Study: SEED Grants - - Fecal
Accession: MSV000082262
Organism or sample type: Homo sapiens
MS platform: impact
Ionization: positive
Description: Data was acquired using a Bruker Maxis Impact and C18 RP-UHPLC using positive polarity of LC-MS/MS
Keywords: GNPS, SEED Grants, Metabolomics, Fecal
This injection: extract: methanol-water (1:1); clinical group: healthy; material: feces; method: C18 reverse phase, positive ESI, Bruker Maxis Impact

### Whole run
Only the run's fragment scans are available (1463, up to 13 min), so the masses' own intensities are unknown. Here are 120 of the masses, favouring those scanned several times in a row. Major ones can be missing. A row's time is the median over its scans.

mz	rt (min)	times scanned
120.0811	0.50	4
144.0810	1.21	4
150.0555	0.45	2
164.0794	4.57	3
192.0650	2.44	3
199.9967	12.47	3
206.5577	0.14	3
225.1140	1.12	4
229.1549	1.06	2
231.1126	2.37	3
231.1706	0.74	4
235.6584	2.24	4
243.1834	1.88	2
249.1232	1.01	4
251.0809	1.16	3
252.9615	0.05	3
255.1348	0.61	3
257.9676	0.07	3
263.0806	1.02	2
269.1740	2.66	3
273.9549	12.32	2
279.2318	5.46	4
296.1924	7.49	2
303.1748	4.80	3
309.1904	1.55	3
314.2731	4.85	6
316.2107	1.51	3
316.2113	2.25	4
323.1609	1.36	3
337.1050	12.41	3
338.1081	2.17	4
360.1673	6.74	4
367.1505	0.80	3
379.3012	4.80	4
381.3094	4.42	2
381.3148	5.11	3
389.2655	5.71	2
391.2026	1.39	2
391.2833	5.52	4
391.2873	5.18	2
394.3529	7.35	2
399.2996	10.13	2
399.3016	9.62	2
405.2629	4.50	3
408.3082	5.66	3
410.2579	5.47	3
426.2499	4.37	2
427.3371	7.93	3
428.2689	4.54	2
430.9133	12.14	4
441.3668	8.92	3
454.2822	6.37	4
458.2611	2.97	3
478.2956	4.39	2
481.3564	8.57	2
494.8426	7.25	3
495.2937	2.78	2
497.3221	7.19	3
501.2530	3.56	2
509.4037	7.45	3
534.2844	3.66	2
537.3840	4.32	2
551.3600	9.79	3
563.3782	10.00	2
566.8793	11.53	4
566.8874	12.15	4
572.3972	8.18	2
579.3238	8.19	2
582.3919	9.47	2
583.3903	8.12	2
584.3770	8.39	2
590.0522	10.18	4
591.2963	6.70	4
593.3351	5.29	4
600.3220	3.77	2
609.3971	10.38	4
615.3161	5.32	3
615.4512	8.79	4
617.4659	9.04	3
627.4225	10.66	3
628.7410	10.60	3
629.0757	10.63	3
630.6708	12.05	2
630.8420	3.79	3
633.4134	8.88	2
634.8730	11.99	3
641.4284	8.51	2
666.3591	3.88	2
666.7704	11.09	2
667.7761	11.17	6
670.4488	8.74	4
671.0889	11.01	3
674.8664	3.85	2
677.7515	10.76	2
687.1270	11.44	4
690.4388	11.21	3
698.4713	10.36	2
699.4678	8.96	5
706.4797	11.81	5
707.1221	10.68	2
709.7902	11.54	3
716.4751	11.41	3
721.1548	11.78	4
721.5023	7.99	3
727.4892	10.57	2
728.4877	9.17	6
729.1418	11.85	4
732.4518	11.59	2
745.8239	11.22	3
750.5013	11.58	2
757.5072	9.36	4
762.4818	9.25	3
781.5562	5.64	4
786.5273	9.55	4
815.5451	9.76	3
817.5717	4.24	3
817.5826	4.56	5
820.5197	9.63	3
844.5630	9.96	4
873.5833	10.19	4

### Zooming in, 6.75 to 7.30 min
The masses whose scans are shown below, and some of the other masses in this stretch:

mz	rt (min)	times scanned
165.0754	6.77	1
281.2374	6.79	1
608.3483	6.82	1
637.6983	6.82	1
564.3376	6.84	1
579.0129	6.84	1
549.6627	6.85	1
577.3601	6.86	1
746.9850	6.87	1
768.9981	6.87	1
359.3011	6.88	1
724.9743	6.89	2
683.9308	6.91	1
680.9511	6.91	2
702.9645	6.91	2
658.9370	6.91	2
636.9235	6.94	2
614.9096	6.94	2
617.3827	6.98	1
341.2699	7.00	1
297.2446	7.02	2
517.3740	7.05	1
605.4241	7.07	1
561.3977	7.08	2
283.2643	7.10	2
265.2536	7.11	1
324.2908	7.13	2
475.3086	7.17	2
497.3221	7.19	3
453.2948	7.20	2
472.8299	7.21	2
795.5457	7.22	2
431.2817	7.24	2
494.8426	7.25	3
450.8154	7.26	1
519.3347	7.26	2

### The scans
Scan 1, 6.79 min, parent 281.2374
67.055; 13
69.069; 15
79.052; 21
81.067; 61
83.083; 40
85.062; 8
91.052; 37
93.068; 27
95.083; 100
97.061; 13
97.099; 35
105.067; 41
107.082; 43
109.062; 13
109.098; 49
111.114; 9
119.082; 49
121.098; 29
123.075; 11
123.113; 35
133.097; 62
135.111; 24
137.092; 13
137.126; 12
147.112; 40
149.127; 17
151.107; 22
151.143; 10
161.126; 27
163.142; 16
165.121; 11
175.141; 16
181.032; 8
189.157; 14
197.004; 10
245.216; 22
Losses from the precursor: 2 H2O to 245.216. By mass alone: 69.069 C5H9+.

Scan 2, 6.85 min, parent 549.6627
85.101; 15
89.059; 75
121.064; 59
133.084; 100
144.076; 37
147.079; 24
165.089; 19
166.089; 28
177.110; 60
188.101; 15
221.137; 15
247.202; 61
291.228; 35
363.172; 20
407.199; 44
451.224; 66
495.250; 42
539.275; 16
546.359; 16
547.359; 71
By mass alone: 89.059 C4H9O2+, 85.101 C6H13+. Possible markers: 89.059 (polyethylene glycol unit).

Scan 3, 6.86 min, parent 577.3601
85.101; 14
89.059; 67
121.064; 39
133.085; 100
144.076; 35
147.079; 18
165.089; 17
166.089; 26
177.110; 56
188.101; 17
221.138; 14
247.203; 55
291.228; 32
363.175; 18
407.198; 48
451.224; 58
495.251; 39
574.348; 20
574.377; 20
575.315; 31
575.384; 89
By mass alone: 89.059 C4H9O2+, 85.101 C6H13+. Possible markers: 89.059 (polyethylene glycol unit).

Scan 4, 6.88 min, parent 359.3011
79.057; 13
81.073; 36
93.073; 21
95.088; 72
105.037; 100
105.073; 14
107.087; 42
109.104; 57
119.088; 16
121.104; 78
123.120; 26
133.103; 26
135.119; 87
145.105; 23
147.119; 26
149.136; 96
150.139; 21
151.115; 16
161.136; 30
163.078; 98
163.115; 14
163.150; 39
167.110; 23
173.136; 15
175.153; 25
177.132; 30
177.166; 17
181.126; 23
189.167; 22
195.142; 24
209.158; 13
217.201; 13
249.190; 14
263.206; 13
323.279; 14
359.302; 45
Losses from the precursor: 2 H2O to 323.279. By mass alone: 163.150 C12H19+, 107.087 C8H11+, 95.088 C7H11+.

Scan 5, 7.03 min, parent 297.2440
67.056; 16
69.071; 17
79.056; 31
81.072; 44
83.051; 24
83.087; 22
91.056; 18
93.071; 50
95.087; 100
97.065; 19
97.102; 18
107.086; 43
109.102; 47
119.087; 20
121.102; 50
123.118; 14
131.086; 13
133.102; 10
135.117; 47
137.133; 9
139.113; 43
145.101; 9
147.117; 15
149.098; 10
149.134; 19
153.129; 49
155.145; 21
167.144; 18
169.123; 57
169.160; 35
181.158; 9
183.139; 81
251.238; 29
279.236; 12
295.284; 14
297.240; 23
The ion is C18H33O3+.
Annotated peaks: 67.056 = C5H7+; 69.071 = C5H9+; 79.056 = C6H7+; 81.072 = C6H9+; 83.051 = C5H7O+; 83.087 = C6H11+; 91.056 = C7H7+; 93.071 = C7H9+; 95.087 = C7H11+; 97.065 = C6H9O+; 97.102 = C7H13+; 107.086 = C8H11+; 109.102 = C8H13+; 119.087 = C9H11+; 121.102 = C9H13+; 123.118 = C9H15+; 131.086 = C10H11+; 133.102 = C10H13+; 135.117 = C10H15+; 137.133 = C10H17+; 139.113 = C9H15O+; 145.101 = C11H13+; 147.117 = C11H15+; 149.098 = C10H13O+; 149.134 = C11H17+; 153.129 = C10H17O+; 155.145 = C10H19O+; 167.144 = C11H19O+; 169.123 = C10H17O2+; 169.160 = C11H21O+; 181.158 = C12H21O+; 183.139 = C11H19O2+; 251.238 = C17H31O+; 279.236 = C18H31O2+; 297.240 = precursor

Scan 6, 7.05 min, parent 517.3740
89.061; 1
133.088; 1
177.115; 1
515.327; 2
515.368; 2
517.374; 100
The ion is C26H54NaO8+. This ion alone may not settle the call.

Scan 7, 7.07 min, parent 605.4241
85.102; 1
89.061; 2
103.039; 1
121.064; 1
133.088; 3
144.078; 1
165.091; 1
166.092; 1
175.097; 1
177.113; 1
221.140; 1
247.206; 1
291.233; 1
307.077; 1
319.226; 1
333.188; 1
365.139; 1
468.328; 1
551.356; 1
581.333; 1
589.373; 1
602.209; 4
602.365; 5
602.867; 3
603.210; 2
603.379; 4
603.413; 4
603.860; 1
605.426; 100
Best ion formula, uncertain: C30H62NaO10+.

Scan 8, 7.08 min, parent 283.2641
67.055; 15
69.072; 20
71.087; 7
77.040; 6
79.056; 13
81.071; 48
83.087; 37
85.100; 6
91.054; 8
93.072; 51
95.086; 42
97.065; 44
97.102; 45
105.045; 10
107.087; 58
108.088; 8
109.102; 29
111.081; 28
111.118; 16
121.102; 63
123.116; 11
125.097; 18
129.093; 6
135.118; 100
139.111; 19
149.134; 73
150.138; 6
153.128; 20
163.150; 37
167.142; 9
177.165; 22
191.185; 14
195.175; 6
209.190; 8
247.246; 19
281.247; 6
The ion is C18H35O2+. Class: Fatty Acyls.
Annotated peaks: 67.055 = C5H7+; 71.087 = C5H11+; 77.040 = C6H5+; 79.056 = C6H7+; 81.071 = C6H9+; 83.087 = C6H11+; 85.100 = C6H13+; 91.054 = C7H7+; 93.072 = C7H9+; 95.086 = C7H11+; 97.065 = C6H9O+; 97.102 = C7H13+; 107.087 = C8H11+; 109.102 = C8H13+; 111.081 = C7H11O+; 111.118 = C8H15+; 121.102 = C9H13+; 123.116 = C9H15+; 125.097 = C8H13O+; 129.093 = C7H13O2+; 135.118 = C10H15+; 139.111 = C9H15O+; 149.134 = C11H17+; 153.128 = C10H17O+; 195.175 = C13H23O+; 209.190 = C14H25O+; 247.246 = C18H31+

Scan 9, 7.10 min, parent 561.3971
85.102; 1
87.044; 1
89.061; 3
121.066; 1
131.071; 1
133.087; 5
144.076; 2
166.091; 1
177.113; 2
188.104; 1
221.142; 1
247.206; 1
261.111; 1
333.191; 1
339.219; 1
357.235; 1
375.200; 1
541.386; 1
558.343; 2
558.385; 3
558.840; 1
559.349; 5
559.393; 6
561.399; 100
Best ion formula, uncertain: C28H58NaO9+.

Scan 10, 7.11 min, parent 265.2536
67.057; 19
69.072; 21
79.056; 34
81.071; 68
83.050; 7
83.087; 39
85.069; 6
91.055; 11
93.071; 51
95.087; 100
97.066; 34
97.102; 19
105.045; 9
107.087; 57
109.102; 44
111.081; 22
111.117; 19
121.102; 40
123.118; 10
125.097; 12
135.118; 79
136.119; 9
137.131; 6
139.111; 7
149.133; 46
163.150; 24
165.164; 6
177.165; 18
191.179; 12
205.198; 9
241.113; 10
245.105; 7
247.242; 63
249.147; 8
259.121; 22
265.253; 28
The ion is C18H33O+. Class: Fatty Acyls.
Annotated peaks: 79.056 = C6H7+; 81.071 = C6H9+; 83.050 = C5H7O+; 83.087 = C6H11+; 91.055 = C7H7+; 93.071 = C7H9+; 95.087 = C7H11+; 97.066 = C6H9O+; 97.102 = C7H13+; 107.087 = C8H11+; 109.102 = C8H13+; 111.081 = C7H11O+; 111.117 = C8H15+; 121.102 = C9H13+; 123.118 = C9H15+; 125.097 = C8H13O+; 135.118 = C10H15+; 137.131 = C10H17+; 139.111 = C9H15O+; 149.133 = C11H17+; 163.150 = C12H19+; 165.164 = C12H21+; 177.165 = C13H21+; 191.179 = C14H23+; 205.198 = C15H25+; 247.242 = C18H31+; 265.253 = precursor

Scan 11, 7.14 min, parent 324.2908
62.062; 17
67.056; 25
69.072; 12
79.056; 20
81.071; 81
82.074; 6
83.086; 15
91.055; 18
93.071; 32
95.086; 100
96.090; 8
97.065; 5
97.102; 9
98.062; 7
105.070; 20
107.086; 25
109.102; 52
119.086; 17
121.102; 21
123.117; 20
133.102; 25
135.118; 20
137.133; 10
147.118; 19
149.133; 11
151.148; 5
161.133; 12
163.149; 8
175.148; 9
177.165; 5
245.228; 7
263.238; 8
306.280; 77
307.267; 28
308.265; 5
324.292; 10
The ion is C20H38NO2+.
Annotated peaks: 67.056 = C5H7+; 79.056 = C6H7+; 81.071 = C6H9+; 83.086 = C6H11+; 91.055 = C7H7+; 93.071 = C7H9+; 95.086 = C7H11+; 97.065 = C6H9O+; 97.102 = C7H13+; 98.062 = C5H8NO+; 105.070 = C8H9+; 107.086 = C8H11+; 109.102 = C8H13+; 119.086 = C9H11+; 121.102 = C9H13+; 123.117 = C9H15+; 133.102 = C10H13+; 135.118 = C10H15+; 137.133 = C10H17+; 147.118 = C11H15+; 149.133 = C11H17+; 151.148 = C11H19+; 161.133 = C12H17+; 163.149 = C12H19+; 175.148 = C13H19+; 177.165 = C13H21+; 245.228 = C18H29+; 263.238 = C18H31O+; 306.280 = C20H36NO+; 307.267 = C20H35O2+; 324.292 = precursor

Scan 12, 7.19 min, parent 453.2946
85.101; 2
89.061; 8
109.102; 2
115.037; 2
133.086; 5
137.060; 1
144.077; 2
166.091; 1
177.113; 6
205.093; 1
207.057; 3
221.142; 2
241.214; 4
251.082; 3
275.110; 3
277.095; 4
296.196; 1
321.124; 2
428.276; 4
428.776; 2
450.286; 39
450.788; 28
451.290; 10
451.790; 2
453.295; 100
By mass alone: 89.061 C4H9O2+, 85.101 C6H13+. Possible markers: 89.061 (polyethylene glycol unit).

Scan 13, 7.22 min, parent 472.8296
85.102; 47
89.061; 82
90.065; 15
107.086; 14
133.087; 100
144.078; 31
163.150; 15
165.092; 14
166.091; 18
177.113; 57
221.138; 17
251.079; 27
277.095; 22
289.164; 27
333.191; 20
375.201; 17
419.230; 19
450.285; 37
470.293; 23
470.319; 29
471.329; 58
By mass alone: 163.150 C12H19+, 89.061 C4H9O2+, 85.102 C6H13+. Possible markers: 89.061 (polyethylene glycol unit).

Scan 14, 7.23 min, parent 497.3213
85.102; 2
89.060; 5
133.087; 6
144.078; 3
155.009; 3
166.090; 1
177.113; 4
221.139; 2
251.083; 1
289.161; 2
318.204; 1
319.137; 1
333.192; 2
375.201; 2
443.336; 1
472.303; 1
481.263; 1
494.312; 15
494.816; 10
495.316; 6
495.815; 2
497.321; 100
By mass alone: 89.060 C4H9O2+, 85.102 C6H13+. Possible markers: 89.060 (polyethylene glycol unit).

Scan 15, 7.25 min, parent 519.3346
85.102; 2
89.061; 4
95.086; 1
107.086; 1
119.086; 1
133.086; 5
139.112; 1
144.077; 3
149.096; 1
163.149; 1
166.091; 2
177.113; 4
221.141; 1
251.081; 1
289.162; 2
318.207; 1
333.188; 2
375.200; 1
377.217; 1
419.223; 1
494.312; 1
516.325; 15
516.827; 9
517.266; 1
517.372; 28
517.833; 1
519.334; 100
By mass alone: 89.061 C4H9O2+, 85.102 C6H13+.

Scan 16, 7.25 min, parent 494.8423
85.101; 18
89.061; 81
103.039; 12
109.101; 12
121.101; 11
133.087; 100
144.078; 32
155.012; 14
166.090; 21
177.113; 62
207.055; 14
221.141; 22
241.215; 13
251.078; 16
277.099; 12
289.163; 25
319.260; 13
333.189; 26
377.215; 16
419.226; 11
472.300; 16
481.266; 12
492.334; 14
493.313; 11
By mass alone: 103.039 C4H7O3+, 89.061 C4H9O2+, 85.101 C6H13+. Possible markers: 89.061 (polyethylene glycol unit).

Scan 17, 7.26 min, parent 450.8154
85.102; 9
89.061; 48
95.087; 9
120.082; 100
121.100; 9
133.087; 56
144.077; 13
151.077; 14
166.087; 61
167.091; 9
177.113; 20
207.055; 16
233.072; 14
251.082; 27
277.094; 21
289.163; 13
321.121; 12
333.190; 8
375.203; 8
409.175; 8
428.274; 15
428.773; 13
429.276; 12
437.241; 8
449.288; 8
By mass alone: 95.087 C7H11+, 89.061 C4H9O2+, 85.102 C6H13+. Possible markers: 89.061 (polyethylene glycol unit).

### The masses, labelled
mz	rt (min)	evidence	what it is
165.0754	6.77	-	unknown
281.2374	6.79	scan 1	unknown
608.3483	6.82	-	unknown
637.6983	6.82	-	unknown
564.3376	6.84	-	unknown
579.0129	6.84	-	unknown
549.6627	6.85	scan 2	unknown
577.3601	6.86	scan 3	unknown
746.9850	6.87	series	probably an ethoxylated polymer, one of a series 44.026 Da apart in neutral mass
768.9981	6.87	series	probably an ethoxylated polymer, one of a series 44.026 Da apart in neutral mass
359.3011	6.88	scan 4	unknown
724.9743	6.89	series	probably an ethoxylated polymer, one of a series 44.026 Da apart in neutral mass
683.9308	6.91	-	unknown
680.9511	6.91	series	probably an ethoxylated polymer, one of a series 44.026 Da apart in neutral mass
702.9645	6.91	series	probably an ethoxylated polymer, one of a series 44.026 Da apart in neutral mass
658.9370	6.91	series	probably an ethoxylated polymer, one of a series 44.026 Da apart in neutral mass
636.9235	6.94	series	probably an ethoxylated polymer, one of a series 44.026 Da apart in neutral mass
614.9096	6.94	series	probably an ethoxylated polymer, one of a series 44.026 Da apart in neutral mass
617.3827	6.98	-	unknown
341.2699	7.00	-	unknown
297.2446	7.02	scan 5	C18H33O3+
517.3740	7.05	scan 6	probably C26H54NaO8+
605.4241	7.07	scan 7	tentatively C30H62NaO10+
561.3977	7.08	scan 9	tentatively C28H58NaO9+
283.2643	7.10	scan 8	C18H35O2+
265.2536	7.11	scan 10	C18H33O+
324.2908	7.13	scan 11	C20H38NO2+
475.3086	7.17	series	probably an ethoxylated polymer, one of a series 44.026 Da apart in neutral mass
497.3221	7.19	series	probably an ethoxylated polymer, one of a series 44.026 Da apart in neutral mass
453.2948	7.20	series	probably an ethoxylated polymer, one of a series 44.026 Da apart in neutral mass
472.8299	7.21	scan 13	unknown
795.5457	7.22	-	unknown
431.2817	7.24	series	probably an ethoxylated polymer, one of a series 44.026 Da apart in neutral mass
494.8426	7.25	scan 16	unknown
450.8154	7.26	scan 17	unknown
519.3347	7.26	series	probably an ethoxylated polymer, one of a series 44.026 Da apart in neutral mass